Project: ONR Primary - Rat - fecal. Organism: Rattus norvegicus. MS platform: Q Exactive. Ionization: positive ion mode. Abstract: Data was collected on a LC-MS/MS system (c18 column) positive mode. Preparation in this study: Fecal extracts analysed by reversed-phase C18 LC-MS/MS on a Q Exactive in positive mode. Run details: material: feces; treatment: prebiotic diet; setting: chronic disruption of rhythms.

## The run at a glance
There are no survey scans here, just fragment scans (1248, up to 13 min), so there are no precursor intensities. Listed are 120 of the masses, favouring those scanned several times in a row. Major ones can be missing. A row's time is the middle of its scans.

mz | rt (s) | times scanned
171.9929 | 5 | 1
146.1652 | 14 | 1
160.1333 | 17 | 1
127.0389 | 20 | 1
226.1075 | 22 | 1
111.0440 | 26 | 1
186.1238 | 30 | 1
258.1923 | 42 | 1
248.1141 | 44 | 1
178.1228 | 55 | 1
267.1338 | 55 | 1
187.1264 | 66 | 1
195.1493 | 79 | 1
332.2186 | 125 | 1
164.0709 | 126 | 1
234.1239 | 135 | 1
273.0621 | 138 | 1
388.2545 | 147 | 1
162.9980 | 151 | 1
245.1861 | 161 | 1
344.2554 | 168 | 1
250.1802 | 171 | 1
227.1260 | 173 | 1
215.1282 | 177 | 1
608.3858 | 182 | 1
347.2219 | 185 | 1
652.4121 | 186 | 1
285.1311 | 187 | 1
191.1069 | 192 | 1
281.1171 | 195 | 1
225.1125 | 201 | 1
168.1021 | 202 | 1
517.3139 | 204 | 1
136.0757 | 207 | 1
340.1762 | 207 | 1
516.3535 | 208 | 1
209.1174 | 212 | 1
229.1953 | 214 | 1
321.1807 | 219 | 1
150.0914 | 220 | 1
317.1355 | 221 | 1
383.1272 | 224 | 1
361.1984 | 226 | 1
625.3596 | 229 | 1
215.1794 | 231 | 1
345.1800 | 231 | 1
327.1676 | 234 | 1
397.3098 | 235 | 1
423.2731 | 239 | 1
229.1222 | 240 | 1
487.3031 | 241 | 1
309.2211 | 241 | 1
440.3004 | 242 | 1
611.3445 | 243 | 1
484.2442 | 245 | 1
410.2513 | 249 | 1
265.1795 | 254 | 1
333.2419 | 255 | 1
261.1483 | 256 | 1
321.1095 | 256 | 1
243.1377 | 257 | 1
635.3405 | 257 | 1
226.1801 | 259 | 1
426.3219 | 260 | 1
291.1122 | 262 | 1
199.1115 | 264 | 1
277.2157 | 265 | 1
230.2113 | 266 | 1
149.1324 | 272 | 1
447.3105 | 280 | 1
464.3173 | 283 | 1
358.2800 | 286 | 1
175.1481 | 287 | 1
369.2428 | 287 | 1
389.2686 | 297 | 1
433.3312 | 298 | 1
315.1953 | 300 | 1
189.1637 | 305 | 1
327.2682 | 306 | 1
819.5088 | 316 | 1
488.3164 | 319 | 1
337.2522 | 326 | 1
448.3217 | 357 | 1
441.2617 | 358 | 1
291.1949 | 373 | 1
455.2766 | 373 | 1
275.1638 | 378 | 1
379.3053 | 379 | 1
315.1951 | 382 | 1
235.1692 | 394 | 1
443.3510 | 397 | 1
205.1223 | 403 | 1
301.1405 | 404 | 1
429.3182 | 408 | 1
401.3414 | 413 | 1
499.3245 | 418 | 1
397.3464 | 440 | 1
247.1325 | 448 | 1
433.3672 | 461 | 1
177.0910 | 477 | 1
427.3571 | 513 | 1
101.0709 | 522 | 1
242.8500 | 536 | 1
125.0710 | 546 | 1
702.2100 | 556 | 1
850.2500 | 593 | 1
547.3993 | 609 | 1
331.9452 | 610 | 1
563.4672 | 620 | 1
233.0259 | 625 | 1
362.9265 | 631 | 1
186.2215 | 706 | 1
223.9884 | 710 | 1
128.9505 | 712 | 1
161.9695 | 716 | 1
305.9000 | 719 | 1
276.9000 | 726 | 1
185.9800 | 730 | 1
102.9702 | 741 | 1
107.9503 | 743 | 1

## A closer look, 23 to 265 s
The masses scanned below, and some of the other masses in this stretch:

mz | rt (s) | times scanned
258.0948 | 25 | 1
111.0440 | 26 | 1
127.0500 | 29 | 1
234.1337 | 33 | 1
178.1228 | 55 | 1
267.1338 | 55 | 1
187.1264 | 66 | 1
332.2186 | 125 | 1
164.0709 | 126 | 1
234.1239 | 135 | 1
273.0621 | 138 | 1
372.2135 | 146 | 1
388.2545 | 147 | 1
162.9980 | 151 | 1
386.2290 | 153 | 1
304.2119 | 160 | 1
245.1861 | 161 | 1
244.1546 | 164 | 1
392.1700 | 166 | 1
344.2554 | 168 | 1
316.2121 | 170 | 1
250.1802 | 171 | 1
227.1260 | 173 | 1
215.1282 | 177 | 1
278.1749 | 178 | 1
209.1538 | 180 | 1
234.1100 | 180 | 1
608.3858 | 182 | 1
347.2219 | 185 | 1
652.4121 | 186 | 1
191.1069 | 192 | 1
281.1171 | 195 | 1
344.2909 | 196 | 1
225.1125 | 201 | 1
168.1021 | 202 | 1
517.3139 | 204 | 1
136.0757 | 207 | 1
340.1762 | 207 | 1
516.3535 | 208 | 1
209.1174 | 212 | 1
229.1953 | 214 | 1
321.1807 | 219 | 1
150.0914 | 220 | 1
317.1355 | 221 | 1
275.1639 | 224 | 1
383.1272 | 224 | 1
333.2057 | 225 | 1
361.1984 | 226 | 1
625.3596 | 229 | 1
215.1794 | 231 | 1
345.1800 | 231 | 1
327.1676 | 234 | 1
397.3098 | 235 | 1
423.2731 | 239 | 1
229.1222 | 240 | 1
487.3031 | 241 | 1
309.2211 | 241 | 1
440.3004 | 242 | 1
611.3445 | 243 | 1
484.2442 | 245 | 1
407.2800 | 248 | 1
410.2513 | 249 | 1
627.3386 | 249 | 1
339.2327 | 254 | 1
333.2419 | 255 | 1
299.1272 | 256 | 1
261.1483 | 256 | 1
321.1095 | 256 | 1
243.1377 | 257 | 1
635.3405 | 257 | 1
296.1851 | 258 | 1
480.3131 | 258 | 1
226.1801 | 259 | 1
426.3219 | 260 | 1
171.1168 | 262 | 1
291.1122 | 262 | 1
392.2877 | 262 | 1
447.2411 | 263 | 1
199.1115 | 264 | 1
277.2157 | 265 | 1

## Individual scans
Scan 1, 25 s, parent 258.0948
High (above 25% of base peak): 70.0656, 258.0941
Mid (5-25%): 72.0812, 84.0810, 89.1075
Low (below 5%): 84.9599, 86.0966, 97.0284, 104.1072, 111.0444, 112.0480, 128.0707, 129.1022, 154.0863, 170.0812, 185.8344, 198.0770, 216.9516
Ion formula C9H17NNaO6+; adduct and structure open. This ion alone may not settle the call. Confidence 0.95.
Fragment ions:
258.0941: C9H17NNaO6+ precursor
198.0770: C9H12NO4+
170.0812: C8H12NO3+
154.0863: C8H12NO2+
128.0707: C6H10NO2+
111.0444: C6H7O2+
104.1072: C5H14NO+
97.0284: C5H5O2+
86.0966: C5H12N+
84.0810: C5H10N+
72.0812: C4H10N+
70.0656: C4H8N+

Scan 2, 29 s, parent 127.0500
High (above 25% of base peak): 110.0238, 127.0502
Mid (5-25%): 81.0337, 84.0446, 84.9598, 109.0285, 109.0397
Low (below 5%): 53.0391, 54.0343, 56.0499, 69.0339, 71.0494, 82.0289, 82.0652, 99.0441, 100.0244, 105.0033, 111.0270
Formula C5H6N2O2, ion [M+H]+. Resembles Thymine (Cc1c[nH]c(=O)[nH]c1=O) but not peak for peak; possibly an isomer.
Fragment ions:
127.0502: C5H7N2O2+ precursor
110.0238: C5H4NO2+ (NH3 lost)
109.0397: C5H5N2O+ (H2O lost)
84.0446: C4H6NO+ (HNCO lost)
82.0289: C4H4NO+ (CH3NO lost)
56.0499: C3H6N+ (C2HNO2 lost)
54.0343: C3H4N+ (C2H3NO2 lost)

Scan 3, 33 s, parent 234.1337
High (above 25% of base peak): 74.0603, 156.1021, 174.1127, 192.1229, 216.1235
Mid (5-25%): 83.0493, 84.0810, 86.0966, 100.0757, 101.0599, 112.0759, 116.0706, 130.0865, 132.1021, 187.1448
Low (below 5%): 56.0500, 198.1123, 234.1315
Ion C10H20NO5+, likely [M+H]+ of C10H19NO5; structure open. Confidence 0.95.
Fragment ions:
234.1315: C10H20NO5+ precursor
216.1235: C10H18NO4+ (H2O lost)
192.1229: C8H18NO4+ (C2H2O lost)
174.1127: C8H16NO3+ (C2H4O2 lost)
156.1021: C8H14NO2+ (C2H6O3 lost)
132.1021: C6H14NO2+
130.0865: C6H12NO2+
116.0706: C5H10NO2+
112.0759: C6H10NO+
101.0599: C5H9O2+
100.0757: C5H10NO+
86.0966: C5H12N+
84.0810: C5H10N+
83.0493: C5H7O+
74.0603: C3H8NO+

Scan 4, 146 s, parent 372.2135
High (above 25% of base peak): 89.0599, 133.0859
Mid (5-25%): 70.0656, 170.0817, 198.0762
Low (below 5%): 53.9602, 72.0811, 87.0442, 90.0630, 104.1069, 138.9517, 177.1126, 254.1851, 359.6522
Tentative composition C17H30N3O6+. This ion alone may not settle the call. Confidence 0.53.
Fragment ions:
198.0762: C9H12NO4+
177.1126: C8H17O4+
170.0817: C8H12NO3+
133.0859: C6H13O3+
89.0599: C4H9O2+
70.0656: C4H8N+

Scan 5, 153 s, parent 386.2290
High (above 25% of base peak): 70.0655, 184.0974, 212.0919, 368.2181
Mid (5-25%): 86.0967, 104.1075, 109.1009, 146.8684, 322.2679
Tentative composition C18H32N3O6+. Confidence 0.76.
Fragment ions:
368.2181: C18H30N3O5+ (H2O lost)
212.0919: C10H14NO4+
184.0974: C9H14NO3+
109.1009: C8H13+
104.1075: C5H14NO+
86.0967: C5H12N+
70.0655: C4H8N+

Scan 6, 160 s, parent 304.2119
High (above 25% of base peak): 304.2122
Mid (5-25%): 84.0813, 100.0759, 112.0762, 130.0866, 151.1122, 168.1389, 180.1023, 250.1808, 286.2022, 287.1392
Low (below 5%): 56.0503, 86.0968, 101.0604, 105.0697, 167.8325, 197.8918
Ion C15H30NO5+, likely [M+H]+ of C15H29NO5; structure open. Confidence 0.95.
Fragment ions:
304.2122: C15H30NO5+ precursor
286.2022: C15H28NO4+ (H2O lost)
250.1808: C15H24NO2+ (3 H2O lost)
168.1389: C10H18NO+
151.1122: C10H15O+
130.0866: C6H12NO2+
112.0762: C6H10NO+
105.0697: C8H9+
101.0604: C5H9O2+
100.0759: C5H10NO+
86.0968: C5H12N+
84.0813: C5H10N+
56.0503: C3H6N+

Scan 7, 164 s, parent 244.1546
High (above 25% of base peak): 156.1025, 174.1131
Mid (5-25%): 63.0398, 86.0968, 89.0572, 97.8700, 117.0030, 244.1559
Ion formula C12H22NO4+; adduct and structure open. Confidence 0.99.
Fragment ions:
244.1559: C12H22NO4+ precursor
174.1131: C8H16NO3+ (C4H6O lost)
156.1025: C8H14NO2+ (C4H8O2 lost)
86.0968: C5H12N+

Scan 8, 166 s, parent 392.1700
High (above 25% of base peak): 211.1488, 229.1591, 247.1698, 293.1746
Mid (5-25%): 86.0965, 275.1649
The ion is best explained as C20H26NO7+.
Fragment ions:
293.1746: C17H25O4+ (C3HNO3 lost)
275.1649: C17H23O3+
247.1698: C16H23O2+
229.1591: C16H21O+
211.1488: C16H19+

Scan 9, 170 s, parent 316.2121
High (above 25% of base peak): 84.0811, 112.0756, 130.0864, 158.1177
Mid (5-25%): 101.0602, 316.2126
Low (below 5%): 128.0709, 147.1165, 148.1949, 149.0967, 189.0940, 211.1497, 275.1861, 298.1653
Ion C16H30NO5+, likely [M+H]+ of C16H29NO5; structure open. Confidence 0.71.
Fragment ions:
316.2126: C16H30NO5+ precursor
158.1177: C8H16NO2+
130.0864: C6H12NO2+
112.0756: C6H10NO+
101.0602: C5H9O2+
84.0811: C5H10N+

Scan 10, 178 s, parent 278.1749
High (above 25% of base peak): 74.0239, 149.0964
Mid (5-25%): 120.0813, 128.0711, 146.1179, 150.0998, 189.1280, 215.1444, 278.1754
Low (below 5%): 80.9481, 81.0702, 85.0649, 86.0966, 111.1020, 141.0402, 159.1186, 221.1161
Ion formula C16H24NO3+; adduct and structure open. Confidence 0.99.
Fragment ions:
278.1754: C16H24NO3+ precursor
189.1280: C13H17O+ (C3H7NO2 lost)
149.0964: C10H13O+
146.1179: C7H16NO2+
128.0711: C6H10NO2+
120.0813: C8H10N+
86.0966: C5H12N+
81.0702: C6H9+
74.0239: C2H4NO2+

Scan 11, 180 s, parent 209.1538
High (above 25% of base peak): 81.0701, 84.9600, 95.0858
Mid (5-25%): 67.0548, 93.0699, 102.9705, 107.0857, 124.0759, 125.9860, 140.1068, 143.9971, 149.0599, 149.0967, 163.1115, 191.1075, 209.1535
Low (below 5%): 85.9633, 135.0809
Ion formula C13H21O2+; adduct and structure open. Some main peaks are unassigned, so the spectrum may be mixed.

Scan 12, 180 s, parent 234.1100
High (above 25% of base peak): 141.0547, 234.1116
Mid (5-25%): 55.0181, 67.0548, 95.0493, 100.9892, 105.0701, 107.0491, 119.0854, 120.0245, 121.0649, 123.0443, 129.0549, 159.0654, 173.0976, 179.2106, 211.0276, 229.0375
Ion formula C11H17NNaO3+; adduct and structure open. This ion alone may not settle the call. Confidence 0.92.
Fragment ions:
234.1116: C11H17NNaO3+ precursor
141.0547: C7H9O3+ (C4H8NNa lost)
129.0549: C6H9O3+
123.0443: C7H7O2+
121.0649: C8H9O+
119.0854: C9H11+
107.0491: C7H7O+
105.0701: C8H9+
95.0493: C6H7O+
67.0548: C5H7+
55.0181: C3H3O+

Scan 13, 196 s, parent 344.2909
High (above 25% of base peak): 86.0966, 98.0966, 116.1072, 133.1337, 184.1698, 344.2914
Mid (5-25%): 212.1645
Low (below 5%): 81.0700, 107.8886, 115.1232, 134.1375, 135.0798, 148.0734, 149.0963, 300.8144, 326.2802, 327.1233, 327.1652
Ion C18H38N3O3+, likely [M+H]+ of C18H37N3O3; structure open. Confidence 0.93. Likely class: Carboxylic acids and derivatives.
Fragment ions:
344.2914: C18H38N3O3+ precursor
212.1645: C12H22NO2+
184.1698: C11H22NO+
133.1337: C6H17N2O+
116.1072: C6H14NO+
98.0966: C6H12N+
86.0966: C5H12N+

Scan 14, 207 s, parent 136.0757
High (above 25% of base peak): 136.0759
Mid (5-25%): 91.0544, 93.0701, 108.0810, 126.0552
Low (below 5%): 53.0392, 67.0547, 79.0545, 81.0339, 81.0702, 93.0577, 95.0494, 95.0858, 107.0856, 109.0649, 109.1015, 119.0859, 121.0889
Ion formula C8H10NO+; adduct and structure open. Confidence 1.00.
Fragment ions:
136.0759: C8H10NO+ precursor
109.0649: C7H9O+ (HCN lost)
108.0810: C7H10N+ (CO lost)
95.0494: C6H7O+ (C2H3N lost)
93.0701: C7H9+ (HNCO lost)
91.0544: C7H7+ (CH3NO lost)
81.0702: C6H9+ (C2HNO lost)
81.0339: C5H5O+ (C3H5N lost)
79.0545: C6H7+ (C2H3NO lost)
67.0547: C5H7+ (C3H3NO lost)
53.0392: C4H5+ (C4H5NO lost)

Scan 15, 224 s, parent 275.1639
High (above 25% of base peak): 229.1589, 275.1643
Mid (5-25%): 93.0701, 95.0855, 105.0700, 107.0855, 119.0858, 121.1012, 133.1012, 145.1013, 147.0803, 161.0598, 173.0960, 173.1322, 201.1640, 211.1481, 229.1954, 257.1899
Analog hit: Quadrone | CC1(C)CC23C4COC(=O)C2CCC1C3CC4=O | [M+H]+ | delta +26.0157 | +C2H2. So [M+H]+ of C17H22O3. Treat the relationship as a lead only.
Fragment ions:
275.1643: C17H23O3+ precursor
229.1589: C16H21O+ (CH2O2 lost)
211.1481: C16H19+ (CH2O2 + H2O lost)
201.1640: C15H21+ (C2H2O3 lost)
173.1322: C13H17+
173.0960: C12H13O+
147.0803: C10H11O+
145.1013: C11H13+
133.1012: C10H13+
121.1012: C9H13+
119.0858: C9H11+
107.0855: C8H11+
105.0700: C8H9+
95.0855: C7H11+
93.0701: C7H9+

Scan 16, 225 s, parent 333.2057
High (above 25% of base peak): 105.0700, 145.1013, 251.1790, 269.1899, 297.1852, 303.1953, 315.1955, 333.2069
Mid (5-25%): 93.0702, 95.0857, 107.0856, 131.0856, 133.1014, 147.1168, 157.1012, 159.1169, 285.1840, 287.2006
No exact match. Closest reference: 14-Hydroxy-Parthenolide, C=C1C(=O)OC2C1CCC(CO)=CCCC1(C)OC21 ([M+H]+ 265.1434), shifted by +68.0626 (+C5H8). Ion C20H29O4+, neutral C20H28O4. The formula is firmer than the structure.
Fragment ions:
333.2069: C20H29O4+ precursor
315.1955: C20H27O3+ (H2O lost)
303.1953: C19H27O3+ (CH2O lost)
297.1852: C20H25O2+ (2 H2O lost)
287.2006: C19H27O2+ (CH2O2 lost)
269.1899: C19H25O+ (CH2O2 + H2O lost)
251.1790: C19H23+
159.1169: C12H15+
157.1012: C12H13+
147.1168: C11H15+
145.1013: C11H13+
133.1014: C10H13+
131.0856: C10H11+
107.0856: C8H11+
105.0700: C8H9+
93.0702: C7H9+

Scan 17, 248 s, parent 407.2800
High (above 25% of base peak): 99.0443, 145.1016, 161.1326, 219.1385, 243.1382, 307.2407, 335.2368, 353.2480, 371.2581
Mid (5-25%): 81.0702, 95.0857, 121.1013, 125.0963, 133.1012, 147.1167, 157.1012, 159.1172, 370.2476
Ion C24H39O5+, likely [M+H]+ of C24H38O5; structure open. Confidence 0.94. Likely class: Steroids and steroid derivatives.
Fragment ions:
371.2581: C24H35O3+ (2 H2O lost)
353.2480: C24H33O2+ (3 H2O lost)
335.2368: C24H31O+
219.1385: C14H19O2+
161.1326: C12H17+
159.1172: C12H15+
157.1012: C12H13+
147.1167: C11H15+
145.1016: C11H13+
133.1012: C10H13+
125.0963: C8H13O+
121.1013: C9H13+
99.0443: C5H7O2+
95.0857: C7H11+
81.0702: C6H9+
Structure candidates for C24H38O5 [M+H]+, most likely first:
3-alpha-7-beta-12-keto, CC(CCC(=O)O)C1CCC2C3C(O)CC4CC(O)CCC4(C)C3CC(=O)C12C 13%
CC(CCC(=O)O)C1CCC2C3CCC4CC(O)CCC4(C)C3C(O)C(=O)C12C 11%
3alpha,9alpha-Dihydroxy-11-oxo-5beta-cholan-24-oic Acid, CC(CCC(=O)O)C1CCC2C3CCC4CC(O)CCC4(C)C3(O)C(=O)CC12C 5%
CC(CCC(=O)O)C1CC(=O)C2C3CCC4CC(O)CCC4(C)C3CC(O)C12C 3%
something else 68%

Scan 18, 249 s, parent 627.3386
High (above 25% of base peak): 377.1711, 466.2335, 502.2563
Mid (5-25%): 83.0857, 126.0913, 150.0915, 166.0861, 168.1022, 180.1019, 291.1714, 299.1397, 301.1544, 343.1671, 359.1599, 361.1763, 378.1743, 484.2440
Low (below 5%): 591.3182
Ion C33H47N4O8+, likely [M+H]+ of C33H46N4O8; structure open. Confidence 0.95. Likely class: Tetrapyrroles and derivatives.
Fragment ions:
591.3182: C33H43N4O6+ (2 H2O lost)
502.2563: C26H36N3O7+
484.2440: C26H34N3O6+
466.2335: C26H32N3O5+
377.1711: C19H25N2O6+
361.1763: C19H25N2O5+
359.1599: C19H23N2O5+
301.1544: C17H21N2O3+
299.1397: C17H19N2O3+
291.1714: C16H23N2O3+
180.1019: C10H14NO2+
168.1022: C9H14NO2+
166.0861: C9H12NO2+
150.0915: C9H12NO+
126.0913: C7H12NO+
83.0857: C6H11+

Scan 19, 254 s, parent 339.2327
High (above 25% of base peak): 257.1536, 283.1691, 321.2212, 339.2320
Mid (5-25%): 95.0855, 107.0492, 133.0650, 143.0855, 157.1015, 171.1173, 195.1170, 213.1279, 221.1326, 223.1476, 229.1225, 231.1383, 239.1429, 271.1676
Tentative composition C23H31O2+. Confidence 0.81.
Fragment ions:
339.2320: C23H31O2+ precursor
321.2212: C23H29O+ (H2O lost)
283.1691: C19H23O2+ (C4H8 lost)
257.1536: C17H21O2+ (C6H10 lost)
239.1429: C17H19O+
231.1383: C15H19O2+
229.1225: C15H17O2+
223.1476: C17H19+
221.1326: C17H17+
213.1279: C15H17O+
195.1170: C15H15+
171.1173: C13H15+
157.1015: C12H13+
143.0855: C11H11+
133.0650: C9H9O+
107.0492: C7H7O+
95.0855: C7H11+

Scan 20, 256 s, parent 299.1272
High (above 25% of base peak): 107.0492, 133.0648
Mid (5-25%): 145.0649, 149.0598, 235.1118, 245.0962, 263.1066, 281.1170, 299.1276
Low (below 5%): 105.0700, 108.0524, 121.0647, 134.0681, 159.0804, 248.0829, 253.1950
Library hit: Enterolactone; C18H18O4; [M+H]+; O=C1OCC(Cc2cccc(O)c2)C1Cc1cccc(O)c1. Compound class: Furanoid lignans.
Fragment ions:
299.1276: C18H19O4+ precursor
281.1170: C18H17O3+ (H2O lost)
263.1066: C18H15O2+ (2 H2O lost)
245.0962: C18H13O+ (3 H2O lost)
235.1118: C17H15O+ (CH2O2 + H2O lost)
159.0804: C11H11O+
149.0598: C9H9O2+
145.0649: C10H9O+
133.0648: C9H9O+
121.0647: C8H9O+
107.0492: C7H7O+ (*Cc1cccc(O)c1)
105.0700: C8H9+

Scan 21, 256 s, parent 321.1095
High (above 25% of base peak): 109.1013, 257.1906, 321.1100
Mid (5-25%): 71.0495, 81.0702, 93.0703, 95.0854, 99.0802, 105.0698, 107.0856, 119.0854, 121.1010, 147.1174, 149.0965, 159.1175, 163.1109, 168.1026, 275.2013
Appears at about the same time as scan 20, and together they fit one molecule, C18H18O4, as [M+H]+ there and [M+Na]+ here. That would make the ion C18H18NaO4+.
Fragment ions:
321.1100: C18H18NaO4+ precursor
163.1109: C11H15O+
159.1175: C12H15+
149.0965: C10H13O+
147.1174: C11H15+
121.1010: C9H13+
119.0854: C9H11+
109.1013: C8H13+
107.0856: C8H11+
105.0698: C8H9+
99.0802: C6H11O+
95.0854: C7H11+
93.0703: C7H9+
81.0702: C6H9+
71.0495: C4H7O+
Structure candidates for C18H18O4 [M+Na]+, most likely first:
metochalcone, COc1ccc(C=CC(=O)c2ccc(OC)cc2OC)cc1 21%
5,7-dimethoxy-8-methyl-2-phenyl-2,3-dihydrochromen-4-one, COc1cc(OC)c2c(c1C)OC(c1ccccc1)CC2=O 3%
something else 76%

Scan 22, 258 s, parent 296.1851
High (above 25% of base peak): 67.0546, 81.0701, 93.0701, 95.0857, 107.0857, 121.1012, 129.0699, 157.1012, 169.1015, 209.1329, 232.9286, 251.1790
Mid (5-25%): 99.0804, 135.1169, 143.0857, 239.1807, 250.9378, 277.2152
Ion C16H26NO4+, likely [M+NH4]+ of C16H22O4; structure open. Confidence 0.73.
Fragment ions:
169.1015: C13H13+
157.1012: C12H13+
143.0857: C11H11+
135.1169: C10H15+
129.0699: C10H9+
121.1012: C9H13+
107.0857: C8H11+
99.0804: C6H11O+
95.0857: C7H11+
93.0701: C7H9+
81.0701: C6H9+
67.0546: C5H7+

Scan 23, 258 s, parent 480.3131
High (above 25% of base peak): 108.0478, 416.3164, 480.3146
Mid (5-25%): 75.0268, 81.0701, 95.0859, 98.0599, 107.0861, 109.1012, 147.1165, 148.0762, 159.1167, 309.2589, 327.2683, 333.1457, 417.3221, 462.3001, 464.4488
Tentative composition C27H46NO4S+. This scan alone may not settle the call. Confidence 0.65.
Fragment ions:
480.3146: C27H46NO4S+ precursor
416.3164: C26H42NO3+ (CH4OS lost)
327.2683: C23H35O+
309.2589: C23H33+
159.1167: C12H15+
148.0762: C9H10NO+
147.1165: C11H15+
109.1012: C8H13+
108.0478: C3H10NOS+
107.0861: C8H11+
98.0599: C5H8NO+
95.0859: C7H11+
81.0701: C6H9+
75.0268: C3H7S+
Structure candidates for C27H45NO4S [M+H]+, most likely first:
CSCCNC(=O)CCC(C)C1CCC2C3C(O)CC4CC(O)CCC4(C)C3CC(=O)C12C (in silico) 9%
CSCCNC(=O)CCC(C)C1CCC2C3C(=O)C(O)C4CC(O)CCC4(C)C3CCC12C (in silico) 3%
something else 88%

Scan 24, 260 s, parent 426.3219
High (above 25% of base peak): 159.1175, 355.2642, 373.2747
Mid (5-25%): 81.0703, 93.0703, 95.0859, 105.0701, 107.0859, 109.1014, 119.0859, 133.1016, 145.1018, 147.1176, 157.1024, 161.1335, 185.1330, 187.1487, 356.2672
[M+NH4]+ of C24H40O5; best candidate, uncertain: Muricholic acid, CC(CCC(=O)O)C1CCC2C3C(O)C(O)C4CC(O)CCC4(C)C3CCC12C. Confidence 0.70. Likely class: Steroids and steroid derivatives.
Fragment ions:
373.2747: C24H37O3+ (2 H2O + NH3 lost)
355.2642: C24H35O2+
187.1487: C14H19+
185.1330: C14H17+
161.1335: C12H17+
159.1175: C12H15+
147.1176: C11H15+
145.1018: C11H13+
133.1016: C10H13+
119.0859: C9H11+
109.1014: C8H13+
107.0859: C8H11+
105.0701: C8H9+
95.0859: C7H11+
93.0703: C7H9+
81.0703: C6H9+
Structure candidates for C24H40O5 [M+NH4]+, most likely first:
Muricholic acid, CC(CCC(=O)O)C1CCC2C3C(O)C(O)C4CC(O)CCC4(C)C3CCC12C 70%
CC(CCC(=O)O)C1CCC2C3C(O)CC4CC(O)CCC4(C)C3C(O)CC12C 5%
something else 25%

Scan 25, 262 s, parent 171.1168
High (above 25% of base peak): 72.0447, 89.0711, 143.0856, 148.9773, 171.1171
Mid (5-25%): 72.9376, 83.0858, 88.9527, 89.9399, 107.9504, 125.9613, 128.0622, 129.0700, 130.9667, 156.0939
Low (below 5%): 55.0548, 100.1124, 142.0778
Tentative composition C13H15+. Possibly formed in the source.

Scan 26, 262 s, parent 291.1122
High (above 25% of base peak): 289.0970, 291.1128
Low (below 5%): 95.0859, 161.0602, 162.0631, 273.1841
Tentative composition C18H15N2O2+. This scan alone may not settle the call.

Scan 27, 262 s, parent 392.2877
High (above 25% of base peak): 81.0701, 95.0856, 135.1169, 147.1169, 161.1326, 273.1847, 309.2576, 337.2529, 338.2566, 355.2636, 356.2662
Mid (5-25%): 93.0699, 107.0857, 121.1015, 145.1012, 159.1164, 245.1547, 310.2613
Likely 12-Ketolithocholic acid, CC(CCC(=O)O)C1CCC2C3CCC4CC(O)CCC4(C)C3CC(=O)C12C or a close isomer (C24H38O4, [M+H]+). Confidence 0.78. Likely class: Steroids and steroid derivatives. The selected precursor is its M+1 isotope peak.

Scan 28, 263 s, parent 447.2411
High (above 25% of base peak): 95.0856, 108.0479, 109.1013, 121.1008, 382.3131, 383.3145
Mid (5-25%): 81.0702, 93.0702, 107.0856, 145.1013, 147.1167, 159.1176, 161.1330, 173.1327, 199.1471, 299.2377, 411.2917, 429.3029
Low-mass fragments fit 173.1327 C13H17+, 161.1330 C12H17+, 159.1176 C12H15+, 147.1167 C11H15+, 145.1013 C11H13+, 121.1008 C9H13+, 109.1013 C8H13+, 107.0856 C8H11+, 95.0856 C7H11+, 93.0702 C7H9+, 81.0702 C6H9+. Formula: undetermined. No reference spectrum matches.

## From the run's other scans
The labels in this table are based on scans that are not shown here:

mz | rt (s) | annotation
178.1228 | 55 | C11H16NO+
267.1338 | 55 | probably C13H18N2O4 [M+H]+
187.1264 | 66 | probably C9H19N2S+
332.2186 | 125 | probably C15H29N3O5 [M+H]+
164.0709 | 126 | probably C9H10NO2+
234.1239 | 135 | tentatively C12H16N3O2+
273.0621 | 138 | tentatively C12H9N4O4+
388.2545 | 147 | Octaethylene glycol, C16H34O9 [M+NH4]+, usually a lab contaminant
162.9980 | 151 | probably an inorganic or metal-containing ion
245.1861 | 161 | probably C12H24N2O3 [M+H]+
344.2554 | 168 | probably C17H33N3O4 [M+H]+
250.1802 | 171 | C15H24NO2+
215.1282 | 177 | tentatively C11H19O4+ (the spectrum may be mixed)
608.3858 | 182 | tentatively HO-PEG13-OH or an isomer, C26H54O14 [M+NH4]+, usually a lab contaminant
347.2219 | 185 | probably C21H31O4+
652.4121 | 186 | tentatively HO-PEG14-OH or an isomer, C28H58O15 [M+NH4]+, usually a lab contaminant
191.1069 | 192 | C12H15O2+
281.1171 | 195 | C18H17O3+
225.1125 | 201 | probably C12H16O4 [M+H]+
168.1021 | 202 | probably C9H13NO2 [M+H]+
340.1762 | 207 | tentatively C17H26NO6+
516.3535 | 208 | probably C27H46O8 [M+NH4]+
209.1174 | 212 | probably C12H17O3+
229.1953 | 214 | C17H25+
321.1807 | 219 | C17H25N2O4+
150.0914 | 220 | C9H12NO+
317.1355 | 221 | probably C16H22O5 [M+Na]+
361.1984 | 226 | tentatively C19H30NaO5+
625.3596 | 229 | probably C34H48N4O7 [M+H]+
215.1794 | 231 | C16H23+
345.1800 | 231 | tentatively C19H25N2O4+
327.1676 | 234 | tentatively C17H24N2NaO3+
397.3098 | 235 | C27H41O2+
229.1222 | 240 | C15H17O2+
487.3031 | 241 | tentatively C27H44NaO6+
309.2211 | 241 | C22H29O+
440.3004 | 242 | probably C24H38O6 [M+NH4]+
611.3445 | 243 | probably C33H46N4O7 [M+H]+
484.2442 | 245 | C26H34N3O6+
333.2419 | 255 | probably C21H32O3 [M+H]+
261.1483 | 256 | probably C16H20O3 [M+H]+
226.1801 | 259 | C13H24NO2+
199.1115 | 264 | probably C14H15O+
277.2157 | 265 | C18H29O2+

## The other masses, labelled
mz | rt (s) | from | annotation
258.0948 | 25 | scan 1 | probably C9H17NNaO6+
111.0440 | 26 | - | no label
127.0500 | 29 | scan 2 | tentatively Thymine or an isomer, C5H6N2O2 [M+H]+
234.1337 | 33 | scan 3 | probably C10H19NO5 [M+H]+
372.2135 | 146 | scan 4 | tentatively C17H30N3O6+
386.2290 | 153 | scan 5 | tentatively C18H32N3O6+
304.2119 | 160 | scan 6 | probably C15H29NO5 [M+H]+
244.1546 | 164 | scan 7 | C12H22NO4+
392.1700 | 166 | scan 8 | C20H26NO7+
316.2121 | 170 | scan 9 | probably C16H29NO5 [M+H]+
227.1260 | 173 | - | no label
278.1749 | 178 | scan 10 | C16H24NO3+
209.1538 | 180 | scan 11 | probably C13H21O2+ (the spectrum may be mixed)
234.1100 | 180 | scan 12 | probably C11H17NNaO3+
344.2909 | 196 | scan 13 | probably C18H37N3O3 [M+H]+
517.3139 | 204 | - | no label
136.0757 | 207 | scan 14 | C8H10NO+
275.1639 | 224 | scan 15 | probably C17H22O3 [M+H]+
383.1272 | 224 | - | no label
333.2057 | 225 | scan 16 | probably C20H28O4 [M+H]+
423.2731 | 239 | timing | probably [M+H]+ of the molecule that gives 440.3004 (C24H38O6)
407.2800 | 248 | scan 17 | probably C24H38O5 [M+H]+
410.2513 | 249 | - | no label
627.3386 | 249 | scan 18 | probably C33H46N4O8 [M+H]+
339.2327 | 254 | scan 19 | tentatively C23H31O2+
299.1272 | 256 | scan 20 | putatively Enterolactone, C18H18O4 [M+H]+
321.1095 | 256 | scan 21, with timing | probably [M+Na]+ of the molecule that gives 299.1272 (putatively Enterolactone)
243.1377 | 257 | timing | probably [M+H-H2O]+ of the molecule that gives 261.1483 (C16H20O3)
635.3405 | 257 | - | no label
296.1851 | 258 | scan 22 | probably C16H22O4 [M+NH4]+
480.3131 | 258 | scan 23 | tentatively C27H46NO4S+
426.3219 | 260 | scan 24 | tentatively Muricholic acid, C24H40O5 [M+NH4]+
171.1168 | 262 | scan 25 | tentatively C13H15+
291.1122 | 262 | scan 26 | tentatively C18H15N2O2+
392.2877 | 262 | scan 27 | perhaps an isotope peak of C24H39O4+
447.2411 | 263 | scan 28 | no label

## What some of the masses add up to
- At 242 s, 2 masses probably come from one molecule, C24H38O6: 440.3004 [M+NH4]+ and 423.2731 [M+H]+.
- At 256 s, 2 masses probably come from one molecule, putatively Enterolactone (C18H18O4): 299.1272 [M+H]+ and 321.1095 [M+Na]+.
- At 256 s, 2 masses probably come from one molecule, C16H20O3: 261.1483 [M+H]+ and 243.1377 [M+H-H2O]+.